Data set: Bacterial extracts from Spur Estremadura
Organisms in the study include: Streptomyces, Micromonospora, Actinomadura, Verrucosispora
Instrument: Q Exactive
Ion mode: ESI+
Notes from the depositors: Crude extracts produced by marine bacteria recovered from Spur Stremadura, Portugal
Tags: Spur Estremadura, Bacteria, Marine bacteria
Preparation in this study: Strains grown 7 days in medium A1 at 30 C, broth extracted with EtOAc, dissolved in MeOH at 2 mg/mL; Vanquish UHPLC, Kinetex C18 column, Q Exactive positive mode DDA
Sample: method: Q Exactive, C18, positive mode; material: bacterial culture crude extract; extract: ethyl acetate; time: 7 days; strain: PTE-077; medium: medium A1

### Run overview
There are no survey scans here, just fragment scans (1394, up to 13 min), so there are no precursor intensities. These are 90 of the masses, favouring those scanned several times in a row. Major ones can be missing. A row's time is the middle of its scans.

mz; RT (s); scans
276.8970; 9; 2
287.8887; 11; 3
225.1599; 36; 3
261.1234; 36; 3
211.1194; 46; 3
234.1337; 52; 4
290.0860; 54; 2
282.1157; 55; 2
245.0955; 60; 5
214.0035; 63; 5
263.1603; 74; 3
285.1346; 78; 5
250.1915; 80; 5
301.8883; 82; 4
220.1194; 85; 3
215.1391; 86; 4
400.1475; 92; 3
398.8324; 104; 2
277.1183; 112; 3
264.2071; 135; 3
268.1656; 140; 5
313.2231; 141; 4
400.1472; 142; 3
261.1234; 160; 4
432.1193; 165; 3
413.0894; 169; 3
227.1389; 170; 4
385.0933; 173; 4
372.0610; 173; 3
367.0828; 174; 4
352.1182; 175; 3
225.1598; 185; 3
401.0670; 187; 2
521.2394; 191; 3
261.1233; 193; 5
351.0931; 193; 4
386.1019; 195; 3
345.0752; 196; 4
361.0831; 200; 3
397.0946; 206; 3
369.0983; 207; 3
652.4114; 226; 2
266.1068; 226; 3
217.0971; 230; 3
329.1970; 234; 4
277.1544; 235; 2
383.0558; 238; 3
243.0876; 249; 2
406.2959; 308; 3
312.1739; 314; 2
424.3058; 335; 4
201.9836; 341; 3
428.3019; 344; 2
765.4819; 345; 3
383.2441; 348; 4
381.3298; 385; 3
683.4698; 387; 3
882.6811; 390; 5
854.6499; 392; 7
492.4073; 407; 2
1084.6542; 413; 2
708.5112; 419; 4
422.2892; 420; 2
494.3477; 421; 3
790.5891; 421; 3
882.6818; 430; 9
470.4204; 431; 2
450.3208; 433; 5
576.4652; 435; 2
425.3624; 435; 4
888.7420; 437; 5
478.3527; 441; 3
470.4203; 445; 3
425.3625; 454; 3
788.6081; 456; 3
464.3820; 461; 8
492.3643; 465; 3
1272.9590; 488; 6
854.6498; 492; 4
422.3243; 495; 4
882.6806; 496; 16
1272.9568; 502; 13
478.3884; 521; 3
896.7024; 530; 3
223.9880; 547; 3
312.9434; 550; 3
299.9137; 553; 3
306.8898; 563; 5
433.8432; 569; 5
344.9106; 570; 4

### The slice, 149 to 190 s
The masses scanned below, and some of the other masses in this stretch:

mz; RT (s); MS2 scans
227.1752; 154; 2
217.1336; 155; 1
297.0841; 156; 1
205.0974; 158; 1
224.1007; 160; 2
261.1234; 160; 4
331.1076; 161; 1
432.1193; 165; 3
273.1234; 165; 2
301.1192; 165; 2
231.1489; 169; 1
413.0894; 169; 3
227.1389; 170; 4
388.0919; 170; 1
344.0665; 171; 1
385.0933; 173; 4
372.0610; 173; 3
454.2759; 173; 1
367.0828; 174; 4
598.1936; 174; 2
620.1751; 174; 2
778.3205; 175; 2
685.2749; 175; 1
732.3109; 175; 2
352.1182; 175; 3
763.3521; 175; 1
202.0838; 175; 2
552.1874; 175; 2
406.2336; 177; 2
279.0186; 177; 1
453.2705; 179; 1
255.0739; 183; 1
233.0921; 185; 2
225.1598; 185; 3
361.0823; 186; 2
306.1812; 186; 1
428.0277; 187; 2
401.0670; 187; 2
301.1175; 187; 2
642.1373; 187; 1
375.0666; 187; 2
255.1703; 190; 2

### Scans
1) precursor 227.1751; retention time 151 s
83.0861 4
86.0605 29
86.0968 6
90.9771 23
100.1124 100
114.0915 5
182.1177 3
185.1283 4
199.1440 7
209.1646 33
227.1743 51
Ion formula C12H23N2O2+; adduct and structure open.
Assigned peaks:
86.0605: C4H8NO+
86.0968: C5H12N+
100.1124: C6H14N+
114.0915: C6H12NO+
185.1283: C9H17N2O2+ loss of C3H6
199.1440: C10H19N2O2+ loss of C2H4
209.1646: C12H21N2O+ loss of H2O
227.1743: C12H23N2O2+ precursor

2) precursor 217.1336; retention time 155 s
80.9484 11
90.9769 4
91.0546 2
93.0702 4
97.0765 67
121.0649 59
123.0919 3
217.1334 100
Ion formula C13H17N2O+; adduct and structure open.
Assigned peaks:
93.0702: C7H9+
97.0765: C5H9N2+
121.0649: C8H9O+ loss of C5H8N2
123.0919: C7H11N2+ loss of C6H6O
217.1334: C13H17N2O+ precursor

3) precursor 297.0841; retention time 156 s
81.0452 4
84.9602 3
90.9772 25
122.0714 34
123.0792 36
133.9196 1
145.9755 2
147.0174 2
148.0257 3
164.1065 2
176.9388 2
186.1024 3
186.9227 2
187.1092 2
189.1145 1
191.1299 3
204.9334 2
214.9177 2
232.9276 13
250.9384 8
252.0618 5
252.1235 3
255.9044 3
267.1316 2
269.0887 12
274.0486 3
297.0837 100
[M+H]+ of C12H16N4OS2, probably Cc1ncc(Cn2c(C)c(CCO)sc2=S)c(N)n1. Likely class: Diazines.
Assigned peaks:
81.0452: C4H5N2+
122.0714: C6H8N3+
123.0792: C6H9N3+•
148.0257: C5H10NS2+
164.1065: C10H14NO+
186.1024: C11H12N3+
191.1299: C10H15N4+
252.0618: C11H14N3S2+ loss of CH3NO
269.0887: C11H17N4S2+ loss of CO
297.0837: C12H17N4OS2+ precursor
Possible structures for C12H16N4OS2 [M+H]+ (probability):
Cc1ncc(Cn2c(C)c(CCO)sc2=S)c(N)n1 (0.73)
not listed (0.27)

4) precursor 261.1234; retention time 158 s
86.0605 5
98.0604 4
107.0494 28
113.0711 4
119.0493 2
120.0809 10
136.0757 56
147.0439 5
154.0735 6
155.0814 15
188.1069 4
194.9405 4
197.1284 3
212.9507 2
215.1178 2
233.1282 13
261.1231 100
Formula C14H16N2O3, ion [M+H]+. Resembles cyclo(tyrosyl-prolyl) (O=C1C(Cc2ccc(O)cc2)N=C(O)C2CCCN12) but not peak for peak; possibly an isomer. (Carboxylic acids and derivatives).
Assigned peaks:
98.0604: C5H8NO+
107.0494: C7H7O+
113.0711: C5H9N2O+
119.0493: C8H7O+
136.0757: C8H10NO+
147.0439: C9H7O2+
154.0735: C7H10N2O2+•
155.0814: C7H11N2O2+
188.1069: C12H14NO+ loss of C2H3NO2
233.1282: C13H17N2O2+ loss of CO
261.1231: C14H17N2O3+ precursor

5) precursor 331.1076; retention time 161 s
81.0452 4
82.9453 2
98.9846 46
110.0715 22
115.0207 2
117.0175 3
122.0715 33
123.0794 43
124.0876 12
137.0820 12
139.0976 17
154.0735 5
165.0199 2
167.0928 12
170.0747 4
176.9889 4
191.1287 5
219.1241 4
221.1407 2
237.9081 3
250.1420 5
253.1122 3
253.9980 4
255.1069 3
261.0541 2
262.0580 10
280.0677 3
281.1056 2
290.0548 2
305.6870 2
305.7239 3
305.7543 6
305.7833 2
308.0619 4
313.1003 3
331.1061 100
By mass alone: 167.0928 C7H11N4O+, 139.0976 C6H11N4+, 137.0820 C6H9N4+, 122.0715 C6H8N3+, 110.0715 C5H8N3+, 81.0452 C4H5N2+. Often a marker: 110.0715 (histidine immonium); isomers are possible. No confident formula. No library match.

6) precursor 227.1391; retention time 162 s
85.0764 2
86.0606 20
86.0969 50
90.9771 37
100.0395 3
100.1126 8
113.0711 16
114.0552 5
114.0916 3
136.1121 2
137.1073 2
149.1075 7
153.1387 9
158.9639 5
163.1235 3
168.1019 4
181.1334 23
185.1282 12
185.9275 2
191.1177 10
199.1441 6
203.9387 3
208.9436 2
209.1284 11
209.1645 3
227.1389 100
C11H19N2O3+; most likely C11H18N2O3 as [M+H]+. No structure assigned. Likely class: Carboxylic acids and derivatives.
Assigned peaks:
86.0606: C4H8NO+
86.0969: C5H12N+
100.0395: C4H6NO2+
100.1126: C6H14N+
113.0711: C5H9N2O+
114.0552: C5H8NO2+
114.0916: C6H12NO+
136.1121: C9H14N+ loss of C2H5NO3
149.1075: C9H13N2+ loss of C2H6O3
153.1387: C9H17N2+ loss of C2H2O3
163.1235: C10H15N2+ loss of CH2O2 + H2O
168.1019: C9H14NO2+ loss of C2H5NO
181.1334: C10H17N2O+ loss of CH2O2
185.1282: C9H17N2O2+ loss of C2H2O
191.1177: C11H15N2O+ loss of 2 H2O
199.1441: C10H19N2O2+ loss of CO
209.1284: C11H17N2O2+ loss of H2O
227.1389: C11H19N2O3+ precursor

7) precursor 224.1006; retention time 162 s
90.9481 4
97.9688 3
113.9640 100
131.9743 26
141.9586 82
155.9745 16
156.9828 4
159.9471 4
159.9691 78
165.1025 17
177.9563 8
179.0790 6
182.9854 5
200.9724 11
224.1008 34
Reads as inorganic or metal-containing ion.

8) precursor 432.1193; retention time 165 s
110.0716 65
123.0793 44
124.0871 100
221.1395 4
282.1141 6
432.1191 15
By mass alone: 124.0871 C6H10N3+, 110.0716 C5H8N3+. Often a marker: 110.0716 (histidine immonium); isomers are possible. No confident formula. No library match.

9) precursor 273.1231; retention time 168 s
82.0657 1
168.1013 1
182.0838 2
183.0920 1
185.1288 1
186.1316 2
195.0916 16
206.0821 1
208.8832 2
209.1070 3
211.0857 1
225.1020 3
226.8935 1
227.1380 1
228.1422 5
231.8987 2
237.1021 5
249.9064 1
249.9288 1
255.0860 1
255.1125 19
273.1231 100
C15H17N2O3+; most likely C15H16N2O3 as [M+H]+. No structure assigned.
Assigned peaks:
195.0916: C13H11N2+ loss of C2H6O3
209.1070: C14H13N2+ loss of CH2O2 + H2O
211.0857: C13H11N2O+ loss of C2H6O2
225.1020: C14H13N2O+ loss of CH4O2
237.1021: C15H13N2O+ loss of 2 H2O
255.1125: C15H15N2O2+ loss of H2O
273.1231: C15H17N2O3+ precursor
Possible structures for C15H16N2O3 [M+H]+ (probability):
OCC(O)C(O)Cc1nccc2c1[nH]c1ccccc12 (in silico) (0.19)
4-(9H-Pyrido[3,4-b]indol-1-yl)-1,2,4-butanetriol, OCC(O)CC(O)c1nccc2c1[nH]c1ccccc12 (0.04)
not listed (0.77)

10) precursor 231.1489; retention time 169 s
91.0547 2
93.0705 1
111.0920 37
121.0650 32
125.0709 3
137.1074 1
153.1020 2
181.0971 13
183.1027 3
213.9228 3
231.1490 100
Ion formula C14H19N2O+; adduct and structure open.
Assigned peaks:
91.0547: C7H7+
111.0920: C6H11N2+
121.0650: C8H9O+
125.0709: C6H9N2O+
153.1020: C8H13N2O+ loss of C6H6
231.1490: C14H19N2O+ precursor

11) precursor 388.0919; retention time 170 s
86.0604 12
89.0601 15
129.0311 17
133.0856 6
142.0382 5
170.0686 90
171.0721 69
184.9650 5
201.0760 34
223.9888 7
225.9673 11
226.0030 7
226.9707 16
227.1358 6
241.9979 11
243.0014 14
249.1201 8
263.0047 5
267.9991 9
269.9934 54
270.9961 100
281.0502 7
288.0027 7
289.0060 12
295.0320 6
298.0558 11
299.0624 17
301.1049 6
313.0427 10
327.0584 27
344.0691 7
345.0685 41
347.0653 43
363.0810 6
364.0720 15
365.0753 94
By mass alone: 133.0856 C6H13O3+, 89.0601 C4H9O2+, 86.0604 C4H8NO+. No confident formula. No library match.

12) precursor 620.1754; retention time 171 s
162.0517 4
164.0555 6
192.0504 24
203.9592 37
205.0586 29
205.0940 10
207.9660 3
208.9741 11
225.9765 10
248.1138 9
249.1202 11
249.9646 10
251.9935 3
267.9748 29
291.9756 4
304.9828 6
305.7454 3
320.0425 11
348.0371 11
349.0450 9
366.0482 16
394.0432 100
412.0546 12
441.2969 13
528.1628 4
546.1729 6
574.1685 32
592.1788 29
Mass differences fit CO to 592.1788, CH2O2 to 574.1685. No confident formula. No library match.

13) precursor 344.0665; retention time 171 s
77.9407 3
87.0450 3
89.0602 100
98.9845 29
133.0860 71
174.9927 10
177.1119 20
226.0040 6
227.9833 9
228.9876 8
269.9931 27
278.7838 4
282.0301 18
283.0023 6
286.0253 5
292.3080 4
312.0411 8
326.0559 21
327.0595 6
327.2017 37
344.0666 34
Mass differences fit H2O to 326.0559. By mass alone: 133.0860 C6H13O3+, 89.0602 C4H9O2+. Often a marker: 133.0860 (polyethylene glycol unit), 89.0602 (polyethylene glycol unit); isomers are possible. No confident formula. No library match.

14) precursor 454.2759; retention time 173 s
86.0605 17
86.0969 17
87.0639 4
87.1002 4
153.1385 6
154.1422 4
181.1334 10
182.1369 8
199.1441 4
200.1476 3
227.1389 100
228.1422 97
By mass alone: 153.1385 C9H17N2+, 86.0969 C5H12N+, 86.0605 C4H8NO+. Often a marker: 86.0969 (leucine or isoleucine immonium); isomers are possible. No confident formula. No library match.

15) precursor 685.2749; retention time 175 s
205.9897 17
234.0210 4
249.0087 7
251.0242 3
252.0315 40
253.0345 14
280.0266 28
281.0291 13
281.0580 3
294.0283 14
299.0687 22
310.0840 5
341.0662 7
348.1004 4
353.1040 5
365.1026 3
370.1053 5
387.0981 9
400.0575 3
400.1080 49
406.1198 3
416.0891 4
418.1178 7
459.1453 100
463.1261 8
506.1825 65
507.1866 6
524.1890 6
Best formula C36H39F3N2O8 as [M+H]+; not identified further.
Assigned peaks:
252.0315: C8H8F2NO6+
310.0840: C19H11F3N+
370.1053: C21H15F3NO2+
463.1261: C26H18F3N2O3+
506.1825: C28H28NO8+

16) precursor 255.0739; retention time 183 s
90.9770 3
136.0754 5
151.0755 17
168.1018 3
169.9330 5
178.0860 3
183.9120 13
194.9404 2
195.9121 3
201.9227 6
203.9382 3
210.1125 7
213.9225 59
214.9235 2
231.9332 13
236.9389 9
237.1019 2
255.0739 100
Ion formula C12H12N2NaO3+; adduct and structure open. Another ion of the same compound would help confirm this.

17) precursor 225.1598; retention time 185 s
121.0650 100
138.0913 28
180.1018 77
Ion formula C12H21N2O2+; adduct and structure open. Likely class: Phenols.
Assigned peaks:
121.0650: C8H9O+
138.0913: C8H12NO+ loss of C4H9NO
180.1018: C10H14NO2+ loss of C2H7N
Possible structures for C12H17NO2 [M+NH4]+ (probability):
C4 0 N-Acyl Tyramine, CCCC(=O)NCCc1ccc(O)cc1 (0.20)
not listed (0.80)

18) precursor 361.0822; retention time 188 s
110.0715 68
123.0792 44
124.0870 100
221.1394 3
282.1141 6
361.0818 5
By mass alone: 124.0870 C6H10N3+, 110.0715 C5H8N3+. Often a marker: 110.0715 (histidine immonium); isomers are possible. Tentative formulas, best first: C12H17N4O7S+ 0.09. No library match.

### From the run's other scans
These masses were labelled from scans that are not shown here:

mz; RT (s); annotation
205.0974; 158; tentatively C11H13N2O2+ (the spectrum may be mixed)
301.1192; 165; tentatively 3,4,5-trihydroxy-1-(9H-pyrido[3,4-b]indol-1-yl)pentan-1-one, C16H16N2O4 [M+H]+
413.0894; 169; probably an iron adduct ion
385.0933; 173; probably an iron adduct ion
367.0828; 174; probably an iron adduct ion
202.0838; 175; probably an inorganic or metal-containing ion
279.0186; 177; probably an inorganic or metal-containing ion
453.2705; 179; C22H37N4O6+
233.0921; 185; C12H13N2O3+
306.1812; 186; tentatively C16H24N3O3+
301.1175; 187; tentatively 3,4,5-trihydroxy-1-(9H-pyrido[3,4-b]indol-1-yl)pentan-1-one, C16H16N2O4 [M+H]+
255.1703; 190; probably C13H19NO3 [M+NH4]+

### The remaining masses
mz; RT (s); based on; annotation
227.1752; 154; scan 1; C12H23N2O2+
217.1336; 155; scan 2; C13H17N2O+
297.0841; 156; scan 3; likely Cc1ncc(Cn2c(C)c(CCO)sc2=S)c(N)n1, C12H16N4OS2 [M+H]+
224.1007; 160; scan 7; probably an inorganic or metal-containing ion
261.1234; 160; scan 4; tentatively cyclo(tyrosyl-prolyl) or an isomer, C14H16N2O3 [M+H]+
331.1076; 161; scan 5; unlabelled
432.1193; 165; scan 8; unlabelled
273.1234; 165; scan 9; probably C15H16N2O3 [M+H]+
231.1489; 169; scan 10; C14H19N2O+
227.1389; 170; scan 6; probably C11H18N2O3 [M+H]+
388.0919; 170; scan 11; unlabelled
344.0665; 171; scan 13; unlabelled
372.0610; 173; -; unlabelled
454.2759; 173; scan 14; unlabelled
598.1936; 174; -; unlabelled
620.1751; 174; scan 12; unlabelled
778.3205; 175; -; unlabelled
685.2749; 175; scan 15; probably C36H39F3N2O8 [M+H]+
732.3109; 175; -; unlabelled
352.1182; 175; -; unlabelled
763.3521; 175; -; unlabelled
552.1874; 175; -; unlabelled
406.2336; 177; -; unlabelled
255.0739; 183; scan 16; probably C12H12N2NaO3+
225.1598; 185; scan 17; C12H21N2O2+
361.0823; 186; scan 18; unlabelled
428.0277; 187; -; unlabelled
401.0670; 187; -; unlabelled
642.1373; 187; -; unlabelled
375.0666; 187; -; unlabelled